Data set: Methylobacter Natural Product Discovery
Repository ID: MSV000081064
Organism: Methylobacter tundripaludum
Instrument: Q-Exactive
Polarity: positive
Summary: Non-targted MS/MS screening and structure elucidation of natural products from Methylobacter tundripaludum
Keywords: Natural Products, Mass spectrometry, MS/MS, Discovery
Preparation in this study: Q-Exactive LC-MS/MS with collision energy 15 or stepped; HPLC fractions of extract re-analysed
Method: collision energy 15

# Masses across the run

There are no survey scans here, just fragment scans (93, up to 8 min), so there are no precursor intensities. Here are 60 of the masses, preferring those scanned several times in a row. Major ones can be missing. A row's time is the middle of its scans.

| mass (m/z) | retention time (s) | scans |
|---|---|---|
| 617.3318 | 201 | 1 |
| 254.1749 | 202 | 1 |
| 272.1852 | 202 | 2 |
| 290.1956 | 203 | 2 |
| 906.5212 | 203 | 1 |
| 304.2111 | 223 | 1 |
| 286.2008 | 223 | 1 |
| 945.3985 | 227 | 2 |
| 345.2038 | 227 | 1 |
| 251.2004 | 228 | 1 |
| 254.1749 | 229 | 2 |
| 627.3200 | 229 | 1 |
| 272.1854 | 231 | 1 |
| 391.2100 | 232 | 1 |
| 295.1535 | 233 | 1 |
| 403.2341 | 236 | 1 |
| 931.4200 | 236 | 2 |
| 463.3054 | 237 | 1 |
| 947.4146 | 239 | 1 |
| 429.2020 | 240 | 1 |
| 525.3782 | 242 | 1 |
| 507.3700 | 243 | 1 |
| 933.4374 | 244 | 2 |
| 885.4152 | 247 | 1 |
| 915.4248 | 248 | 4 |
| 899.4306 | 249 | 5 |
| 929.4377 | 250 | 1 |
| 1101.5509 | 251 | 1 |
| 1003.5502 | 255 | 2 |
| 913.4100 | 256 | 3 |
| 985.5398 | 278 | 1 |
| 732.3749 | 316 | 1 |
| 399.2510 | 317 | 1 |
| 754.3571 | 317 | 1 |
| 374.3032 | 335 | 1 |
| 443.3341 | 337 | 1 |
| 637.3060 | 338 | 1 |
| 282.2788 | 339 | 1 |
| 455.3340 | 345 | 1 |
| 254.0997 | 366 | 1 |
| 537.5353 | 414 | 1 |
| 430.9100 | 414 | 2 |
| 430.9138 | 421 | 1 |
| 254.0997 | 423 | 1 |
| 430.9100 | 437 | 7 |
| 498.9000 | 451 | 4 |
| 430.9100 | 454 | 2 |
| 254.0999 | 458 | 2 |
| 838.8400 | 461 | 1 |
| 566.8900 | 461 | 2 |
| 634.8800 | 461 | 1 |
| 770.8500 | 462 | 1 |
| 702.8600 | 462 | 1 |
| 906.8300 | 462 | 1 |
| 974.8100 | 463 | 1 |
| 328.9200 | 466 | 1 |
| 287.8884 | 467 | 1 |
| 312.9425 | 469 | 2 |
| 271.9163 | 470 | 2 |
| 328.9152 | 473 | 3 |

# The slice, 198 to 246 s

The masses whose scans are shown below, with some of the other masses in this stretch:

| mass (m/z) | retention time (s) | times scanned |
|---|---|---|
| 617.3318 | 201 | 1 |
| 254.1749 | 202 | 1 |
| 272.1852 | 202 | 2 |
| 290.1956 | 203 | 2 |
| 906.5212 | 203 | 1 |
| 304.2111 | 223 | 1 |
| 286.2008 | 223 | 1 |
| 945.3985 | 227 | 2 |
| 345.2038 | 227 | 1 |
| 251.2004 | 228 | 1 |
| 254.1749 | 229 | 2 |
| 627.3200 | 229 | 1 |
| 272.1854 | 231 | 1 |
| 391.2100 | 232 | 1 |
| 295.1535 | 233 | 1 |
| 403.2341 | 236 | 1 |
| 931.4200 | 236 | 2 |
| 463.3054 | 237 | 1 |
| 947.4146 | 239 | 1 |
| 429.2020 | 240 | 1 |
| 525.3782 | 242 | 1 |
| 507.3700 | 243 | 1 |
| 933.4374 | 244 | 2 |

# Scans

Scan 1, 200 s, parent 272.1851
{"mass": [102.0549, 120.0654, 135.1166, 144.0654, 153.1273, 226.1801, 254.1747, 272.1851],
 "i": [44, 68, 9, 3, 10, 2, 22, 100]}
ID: Composition C14H26NO4+; not identified further. Class: Carboxylic acids and derivatives.
Peak assignments:
  102.0549 = C4H8NO2+
  120.0654 = C4H10NO3+
  135.1166 = C10H15+
  144.0654 = C6H10NO3+
  153.1273 = C10H17O+
  254.1747 = C14H24NO3+ (loss of H2O)
  272.1851 = C14H26NO4+ precursor

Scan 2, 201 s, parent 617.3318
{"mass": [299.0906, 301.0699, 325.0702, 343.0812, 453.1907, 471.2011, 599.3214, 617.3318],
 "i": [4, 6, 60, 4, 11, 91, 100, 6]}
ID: Formula only (level 4): ion C34H49O10+; adduct uncertain.
Peak assignments:
  299.0906 = C17H15O5+
  301.0699 = C16H13O6+
  325.0702 = C18H13O6+
  343.0812 = C18H15O7+
  471.2011 = C26H31O8+
  599.3214 = C34H47O9+ (loss of H2O)
  617.3318 = C34H49O10+ precursor

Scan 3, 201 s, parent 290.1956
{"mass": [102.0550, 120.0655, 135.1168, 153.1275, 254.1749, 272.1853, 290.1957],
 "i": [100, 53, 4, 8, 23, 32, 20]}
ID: Ion C14H28NO5+, likely [M+H]+ of C14H27NO5; structure open. Class: Carboxylic acids and derivatives.
Peak assignments:
  102.0550 = C4H8NO2+
  120.0655 = C4H10NO3+
  135.1168 = C10H15+
  153.1275 = C10H17O+
  254.1749 = C14H24NO3+ (loss of 2 H2O)
  272.1853 = C14H26NO4+ (loss of H2O)
  290.1957 = C14H28NO5+ precursor
Possible structures for C14H27NO5 [M+H]+ (probability):
  3-hydroxydecanoyl homoserine, CCCCCCCC(O)CC(=O)NC(CCO)C(=O)O (in silico): 12%
  something else: 88%

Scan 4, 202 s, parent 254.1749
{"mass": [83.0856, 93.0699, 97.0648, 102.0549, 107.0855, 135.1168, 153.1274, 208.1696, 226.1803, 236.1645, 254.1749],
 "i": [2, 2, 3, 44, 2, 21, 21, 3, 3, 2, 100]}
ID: Appears at about the same time as scan 3, and together they fit one molecule, C14H27NO5, as [M+H]+ there and [M+H-2H2O]+ here. So this ion is probably C14H24NO3+.
Peak assignments:
  83.0856 = C6H11+
  93.0699 = C7H9+
  97.0648 = C6H9O+
  102.0549 = C4H8NO2+
  107.0855 = C8H11+
  135.1168 = C10H15+
  153.1274 = C10H17O+
  208.1696 = C13H22NO+ (loss of CH2O2)
  226.1803 = C13H24NO2+ (loss of CO)
  236.1645 = C14H22NO2+ (loss of H2O)
  254.1749 = C14H24NO3+ precursor

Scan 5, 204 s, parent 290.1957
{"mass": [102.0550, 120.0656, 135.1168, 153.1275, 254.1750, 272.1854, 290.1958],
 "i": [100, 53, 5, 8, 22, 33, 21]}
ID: Ion C14H28NO5+, likely [M+H]+ of C14H27NO5; structure open.
Peak assignments:
  102.0550 = C4H8NO2+
  120.0656 = C4H10NO3+
  135.1168 = C10H15+
  153.1275 = C10H17O+
  254.1750 = C14H24NO3+ (loss of 2 H2O)
  272.1854 = C14H26NO4+ (loss of H2O)
  290.1958 = C14H28NO5+ precursor
Possible structures for C14H27NO5 [M+H]+ (probability):
  3-hydroxydecanoyl homoserine, CCCCCCCC(O)CC(=O)NC(CCO)C(=O)O (in silico): 12%
  something else: 88%

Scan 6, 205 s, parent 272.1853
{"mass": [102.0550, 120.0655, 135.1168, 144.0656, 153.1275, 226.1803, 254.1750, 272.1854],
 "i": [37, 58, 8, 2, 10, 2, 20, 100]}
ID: Comes out with scan 3, and the two masses fit one molecule, C14H27NO5, as [M+H]+ there and [M+H-H2O]+ here. The ion is then C14H26NO4+.
Peak assignments:
  102.0550 = C4H8NO2+
  120.0655 = C4H10NO3+
  135.1168 = C10H15+
  144.0656 = C6H10NO3+
  153.1275 = C10H17O+
  254.1750 = C14H24NO3+ (loss of H2O)
  272.1854 = C14H26NO4+ precursor

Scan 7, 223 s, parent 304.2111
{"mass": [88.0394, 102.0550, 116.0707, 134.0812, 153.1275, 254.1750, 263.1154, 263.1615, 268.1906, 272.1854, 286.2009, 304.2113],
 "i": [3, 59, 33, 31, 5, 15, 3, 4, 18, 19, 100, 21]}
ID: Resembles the [M+H]+ spectrum of 3-hydroxypentanoyl homoserine (CCC(O)CC(=O)NC(CCO)C(=O)O, m/z 220.1179); the precursor differs by +C6H12. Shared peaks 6, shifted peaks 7. Likely C15H29NO5, observed as [M+H]+. The formula is firmer than the structure.
Peak assignments:
  88.0394 = C3H6NO2+
  102.0550 = C4H8NO2+
  116.0707 = C5H10NO2+
  134.0812 = C5H12NO3+
  153.1275 = C10H17O+
  254.1750 = C14H24NO3+
  268.1906 = C15H26NO3+ (loss of 2 H2O)
  272.1854 = C14H26NO4+ (loss of CH4O)
  286.2009 = C15H28NO4+ (loss of H2O)
  304.2113 = C15H30NO5+ precursor

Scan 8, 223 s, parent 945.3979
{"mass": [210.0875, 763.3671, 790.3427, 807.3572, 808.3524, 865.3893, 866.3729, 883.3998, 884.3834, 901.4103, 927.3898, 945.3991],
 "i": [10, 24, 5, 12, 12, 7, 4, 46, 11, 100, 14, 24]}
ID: Precursor loses H2O to 927.3898, CO2 to 901.4103. No formula scored well. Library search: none.

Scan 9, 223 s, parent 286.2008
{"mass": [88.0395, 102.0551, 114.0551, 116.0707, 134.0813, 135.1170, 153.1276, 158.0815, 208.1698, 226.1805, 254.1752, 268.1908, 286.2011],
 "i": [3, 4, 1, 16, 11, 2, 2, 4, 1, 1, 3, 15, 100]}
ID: Comes out with scan 7, and together they fit one molecule, C15H29NO5, as [M+H]+ there and [M+H-H2O]+ here. That would make the ion C15H28NO4+.
Peak assignments:
  88.0395 = C3H6NO2+
  102.0551 = C4H8NO2+
  116.0707 = C5H10NO2+
  134.0813 = C5H12NO3+
  135.1170 = C10H15+
  153.1276 = C10H17O+
  158.0815 = C7H12NO3+
  226.1805 = C13H24NO2+ (loss of C2H4O2)
  254.1752 = C14H24NO3+ (loss of CH4O)
  268.1908 = C15H26NO3+ (loss of H2O)
  286.2011 = C15H28NO4+ precursor

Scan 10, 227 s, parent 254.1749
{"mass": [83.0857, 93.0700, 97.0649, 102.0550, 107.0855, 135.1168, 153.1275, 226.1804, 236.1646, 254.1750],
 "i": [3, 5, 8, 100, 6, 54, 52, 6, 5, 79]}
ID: Composition C14H24NO3+; not identified further. Class: Carboxylic acids and derivatives.
Peak assignments:
  93.0700 = C7H9+
  97.0649 = C6H9O+
  102.0550 = C4H8NO2+
  107.0855 = C8H11+
  135.1168 = C10H15+
  153.1275 = C10H17O+
  226.1804 = C13H24NO2+ (loss of CO)
  236.1646 = C14H22NO2+ (loss of H2O)
  254.1750 = C14H24NO3+ precursor

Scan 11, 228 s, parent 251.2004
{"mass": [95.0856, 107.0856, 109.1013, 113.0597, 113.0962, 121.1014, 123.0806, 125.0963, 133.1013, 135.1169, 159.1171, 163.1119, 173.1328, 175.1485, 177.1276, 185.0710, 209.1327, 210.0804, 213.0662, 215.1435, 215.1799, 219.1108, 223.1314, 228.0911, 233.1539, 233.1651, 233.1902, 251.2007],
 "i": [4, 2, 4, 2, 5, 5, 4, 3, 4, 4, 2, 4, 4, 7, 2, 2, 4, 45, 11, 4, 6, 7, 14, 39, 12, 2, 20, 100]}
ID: Ion formula probably C16H27O2+.

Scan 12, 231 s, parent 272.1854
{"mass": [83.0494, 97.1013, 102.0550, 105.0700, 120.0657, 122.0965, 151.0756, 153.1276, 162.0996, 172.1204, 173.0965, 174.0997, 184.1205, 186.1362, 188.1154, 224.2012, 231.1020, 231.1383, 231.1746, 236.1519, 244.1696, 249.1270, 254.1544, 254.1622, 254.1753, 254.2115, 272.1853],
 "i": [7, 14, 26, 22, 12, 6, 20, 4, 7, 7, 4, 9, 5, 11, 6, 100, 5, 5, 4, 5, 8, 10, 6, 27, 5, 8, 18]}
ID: Ion C14H26NO4+, likely [M+H]+ of C14H25NO4; structure open.

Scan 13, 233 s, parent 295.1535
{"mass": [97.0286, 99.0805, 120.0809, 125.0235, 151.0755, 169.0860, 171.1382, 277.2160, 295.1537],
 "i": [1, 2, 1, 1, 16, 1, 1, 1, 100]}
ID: Ion formula probably C16H23O5+.
Peak assignments:
  99.0805 = C6H11O+
  125.0235 = C6H5O3+
  151.0755 = C9H11O2+
  169.0860 = C9H13O3+
  171.1382 = C10H19O2+
  295.1537 = C16H23O5+ precursor

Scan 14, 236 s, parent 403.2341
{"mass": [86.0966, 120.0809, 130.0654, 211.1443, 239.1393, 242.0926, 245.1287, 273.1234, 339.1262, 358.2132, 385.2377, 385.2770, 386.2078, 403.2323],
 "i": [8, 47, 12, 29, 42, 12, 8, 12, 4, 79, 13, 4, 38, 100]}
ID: Ion formula probably C21H31N4O4+.
Peak assignments:
  86.0966 = C5H12N+
  120.0809 = C8H10N+
  130.0654 = C9H8N+
  211.1443 = C11H19N2O2+
  239.1393 = C12H19N2O3+
  242.0926 = C13H12N3O2+
  245.1287 = C14H17N2O2+
  273.1234 = C15H17N2O3+
  358.2132 = C20H28N3O3+ (loss of CH3NO)
  386.2078 = C21H28N3O4+ (loss of NH3)
  403.2323 = C21H31N4O4+ precursor

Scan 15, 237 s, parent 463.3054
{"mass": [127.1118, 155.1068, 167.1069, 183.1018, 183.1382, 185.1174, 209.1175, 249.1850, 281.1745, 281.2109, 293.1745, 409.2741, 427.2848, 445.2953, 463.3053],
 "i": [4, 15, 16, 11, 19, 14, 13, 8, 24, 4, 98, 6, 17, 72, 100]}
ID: Precursor ion composition C27H43O6+; no structure assigned.
Peak assignments:
  127.1118 = C8H15O+
  155.1068 = C9H15O2+
  167.1069 = C10H15O2+
  183.1018 = C10H15O3+
  183.1382 = C11H19O2+
  185.1174 = C10H17O3+
  209.1175 = C12H17O3+
  249.1850 = C16H25O2+
  281.1745 = C16H25O4+
  281.2109 = C17H29O3+
  293.1745 = C17H25O4+
  409.2741 = C27H37O3+ (loss of 3 H2O)
  427.2848 = C27H39O4+ (loss of 2 H2O)
  445.2953 = C27H41O5+ (loss of H2O)
  463.3053 = C27H43O6+ precursor

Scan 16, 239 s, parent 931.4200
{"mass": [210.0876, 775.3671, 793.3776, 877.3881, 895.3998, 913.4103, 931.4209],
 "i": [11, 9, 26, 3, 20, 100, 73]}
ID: Precursor loses H2O to 913.4103, 2 H2O to 895.3998. No formula scored well. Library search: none.

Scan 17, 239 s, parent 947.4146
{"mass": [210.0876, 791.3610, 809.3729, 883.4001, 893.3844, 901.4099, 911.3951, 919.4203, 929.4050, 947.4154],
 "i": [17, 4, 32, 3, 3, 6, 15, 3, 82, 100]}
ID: Ion C46H59N8O14+, likely [M+H]+ of C46H58N8O14; structure open.
Peak assignments:
  210.0876 = C9H12N3O3+
  893.3844 = C46H53N8O11+ (loss of 3 H2O)
  901.4099 = C45H57N8O12+ (loss of CH2O2)
  911.3951 = C46H55N8O12+ (loss of 2 H2O)
  929.4050 = C46H57N8O13+ (loss of H2O)
  947.4154 = C46H59N8O14+ precursor

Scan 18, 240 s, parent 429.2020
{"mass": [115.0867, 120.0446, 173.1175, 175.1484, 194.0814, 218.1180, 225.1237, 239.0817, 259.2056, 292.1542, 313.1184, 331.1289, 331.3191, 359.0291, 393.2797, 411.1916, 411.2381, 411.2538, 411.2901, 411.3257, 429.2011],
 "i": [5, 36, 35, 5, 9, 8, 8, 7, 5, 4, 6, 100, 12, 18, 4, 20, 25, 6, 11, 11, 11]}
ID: Precursor loses H2O to 411.1916. Ranked ion formulas (unconfirmed): C23H29N2O6+, score 0.69. The first would be C23H28N2O6 as [M+H]+. Assuming C23H29N2O6+: peaks explained: 411.1916 C23H27N2O5+, 331.1289 C17H19N2O5+, 313.1184 C17H17N2O4+, 292.1542 C16H22NO4+, 239.0817 C14H11N2O2+, 225.1237 C11H17N2O3+, 218.1180 C13H16NO2+, 194.0814 C10H12NO3+, 175.1484 C13H19+, 173.1175 C9H17O3+, 120.0446 C7H6NO+, 115.0867 C5H11N2O+. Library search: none.

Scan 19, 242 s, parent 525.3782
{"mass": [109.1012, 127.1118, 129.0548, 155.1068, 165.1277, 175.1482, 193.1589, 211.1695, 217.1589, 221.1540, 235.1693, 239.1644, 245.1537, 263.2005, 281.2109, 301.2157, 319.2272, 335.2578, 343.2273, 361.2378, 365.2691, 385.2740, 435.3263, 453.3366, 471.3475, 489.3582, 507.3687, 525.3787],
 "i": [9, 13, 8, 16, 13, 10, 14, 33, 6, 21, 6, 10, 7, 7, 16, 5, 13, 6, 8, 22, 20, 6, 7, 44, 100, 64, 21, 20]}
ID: Ion C30H53O7+, likely [M+H]+ of C30H52O7; structure open.
Peak assignments:
  109.1012 = C8H13+
  127.1118 = C8H15O+
  129.0548 = C6H9O3+
  155.1068 = C9H15O2+
  165.1277 = C11H17O+
  175.1482 = C13H19+
  193.1589 = C13H21O+
  211.1695 = C13H23O2+
  217.1589 = C15H21O+
  221.1540 = C14H21O2+
  235.1693 = C15H23O2+
  239.1644 = C14H23O3+
  245.1537 = C16H21O2+
  263.2005 = C17H27O2+
  281.2109 = C17H29O3+
  319.2272 = C20H31O3+
  335.2578 = C21H35O3+
  365.2691 = C22H37O4+
  435.3263 = C30H43O2+
  453.3366 = C30H45O3+
  471.3475 = C30H47O4+ (loss of 3 H2O)
  489.3582 = C30H49O5+ (loss of 2 H2O)
  507.3687 = C30H51O6+ (loss of H2O)
  525.3787 = C30H53O7+ precursor
Possible structures for C30H52O7 [M+H]+ (probability):
  CC(C)(O)C1CCC(C)(C2CCC(C)(C3CCC(C(C)(O)CCC4OC(C)(C)C5CCC4(C)O5)O3)O2)O1: 7%
  CC(C)(O)C1CCC(C)(C2CCC(C)(C3CCC(C4(C)CCC(C5(C)CCC(C(C)(C)O)O5)O4)O3)O2)O1: 5%
  CC(O)C1CCC(C)(C2CCC(C)(C3CCC(C4(C)CCC(C)(C5(C)CCC(C(C)(C)O)O5)O4)O3)O2)O1: 4%
  something else: 84%

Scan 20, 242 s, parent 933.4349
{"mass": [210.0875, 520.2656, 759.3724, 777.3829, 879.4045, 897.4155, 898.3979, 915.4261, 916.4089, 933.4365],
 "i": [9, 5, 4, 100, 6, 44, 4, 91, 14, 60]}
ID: Ion formula probably C46H61N8O13+. This ion alone may not settle the call.
Peak assignments:
  210.0875 = C9H12N3O3+
  879.4045 = C46H55N8O10+ (loss of 3 H2O)
  897.4155 = C46H57N8O11+ (loss of 2 H2O)
  898.3979 = C46H56N7O12+ (loss of H2O + NH3)
  915.4261 = C46H59N8O12+ (loss of H2O)
  916.4089 = C46H58N7O13+ (loss of NH3)
  933.4365 = C46H61N8O13+ precursor

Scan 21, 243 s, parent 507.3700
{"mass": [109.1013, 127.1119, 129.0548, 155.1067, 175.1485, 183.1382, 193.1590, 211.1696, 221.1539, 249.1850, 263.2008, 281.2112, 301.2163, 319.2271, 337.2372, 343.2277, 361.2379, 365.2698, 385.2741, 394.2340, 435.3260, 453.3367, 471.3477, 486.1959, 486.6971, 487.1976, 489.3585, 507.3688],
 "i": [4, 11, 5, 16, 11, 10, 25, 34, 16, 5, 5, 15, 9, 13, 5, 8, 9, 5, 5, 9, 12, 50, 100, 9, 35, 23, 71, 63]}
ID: Ion formula probably C30H51O6+.
Peak assignments:
  109.1013 = C8H13+
  127.1119 = C8H15O+
  129.0548 = C6H9O3+
  155.1067 = C9H15O2+
  175.1485 = C13H19+
  183.1382 = C11H19O2+
  193.1590 = C13H21O+
  211.1696 = C13H23O2+
  221.1539 = C14H21O2+
  249.1850 = C16H25O2+
  263.2008 = C17H27O2+
  281.2112 = C17H29O3+
  301.2163 = C20H29O2+
  319.2271 = C20H31O3+
  337.2372 = C20H33O4+
  361.2379 = C22H33O4+
  365.2698 = C22H37O4+
  435.3260 = C30H43O2+
  453.3367 = C30H45O3+ (loss of 3 H2O)
  471.3477 = C30H47O4+ (loss of 2 H2O)
  489.3585 = C30H49O5+ (loss of H2O)
  507.3688 = C30H51O6+ precursor

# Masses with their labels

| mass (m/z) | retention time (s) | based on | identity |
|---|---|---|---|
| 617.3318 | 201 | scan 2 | C34H49O10+ |
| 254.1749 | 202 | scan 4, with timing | probably [M+H-2H2O]+ of the molecule that gives 290.1956 (C14H27NO5) |
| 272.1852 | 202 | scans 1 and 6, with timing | probably [M+H-H2O]+ of the molecule that gives 290.1956 (C14H27NO5) |
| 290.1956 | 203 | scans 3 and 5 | probably C14H27NO5 [M+H]+ |
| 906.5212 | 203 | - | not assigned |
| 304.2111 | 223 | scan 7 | probably C15H29NO5 [M+H]+ |
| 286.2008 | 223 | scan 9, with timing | probably [M+H-H2O]+ of the molecule that gives 304.2111 (C15H29NO5) |
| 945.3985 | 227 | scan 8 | not assigned |
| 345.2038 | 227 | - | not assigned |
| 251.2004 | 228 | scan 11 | tentatively C16H27O2+ |
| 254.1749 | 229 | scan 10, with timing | probably [M+H-H2O]+ of the molecule that gives 272.1854 (C14H25NO4) |
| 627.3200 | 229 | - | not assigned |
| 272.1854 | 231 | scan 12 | probably C14H25NO4 [M+H]+ |
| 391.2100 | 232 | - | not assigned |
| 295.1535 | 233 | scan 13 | tentatively C16H23O5+ |
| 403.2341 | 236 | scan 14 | tentatively C21H31N4O4+ |
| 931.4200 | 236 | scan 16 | not assigned |
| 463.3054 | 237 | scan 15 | C27H43O6+ |
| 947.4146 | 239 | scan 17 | probably C46H58N8O14 [M+H]+ |
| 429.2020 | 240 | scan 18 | not assigned |
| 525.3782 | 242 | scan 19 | probably C30H52O7 [M+H]+ |
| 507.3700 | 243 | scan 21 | tentatively C30H51O6+ |
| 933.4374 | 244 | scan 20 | tentatively C46H61N8O13+ |

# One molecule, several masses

- At 203 s, 3 masses probably come from one molecule, C14H27NO5: 290.1956 [M+H]+, 272.1852 [M+H-H2O]+ and 254.1749 [M+H-2H2O]+.
- At 223 s, 2 masses probably come from one molecule, C15H29NO5: 304.2111 [M+H]+ and 286.2008 [M+H-H2O]+.
- At 231 s, 2 masses probably come from one molecule, C14H25NO4: 272.1854 [M+H]+ and 254.1749 [M+H-H2O]+.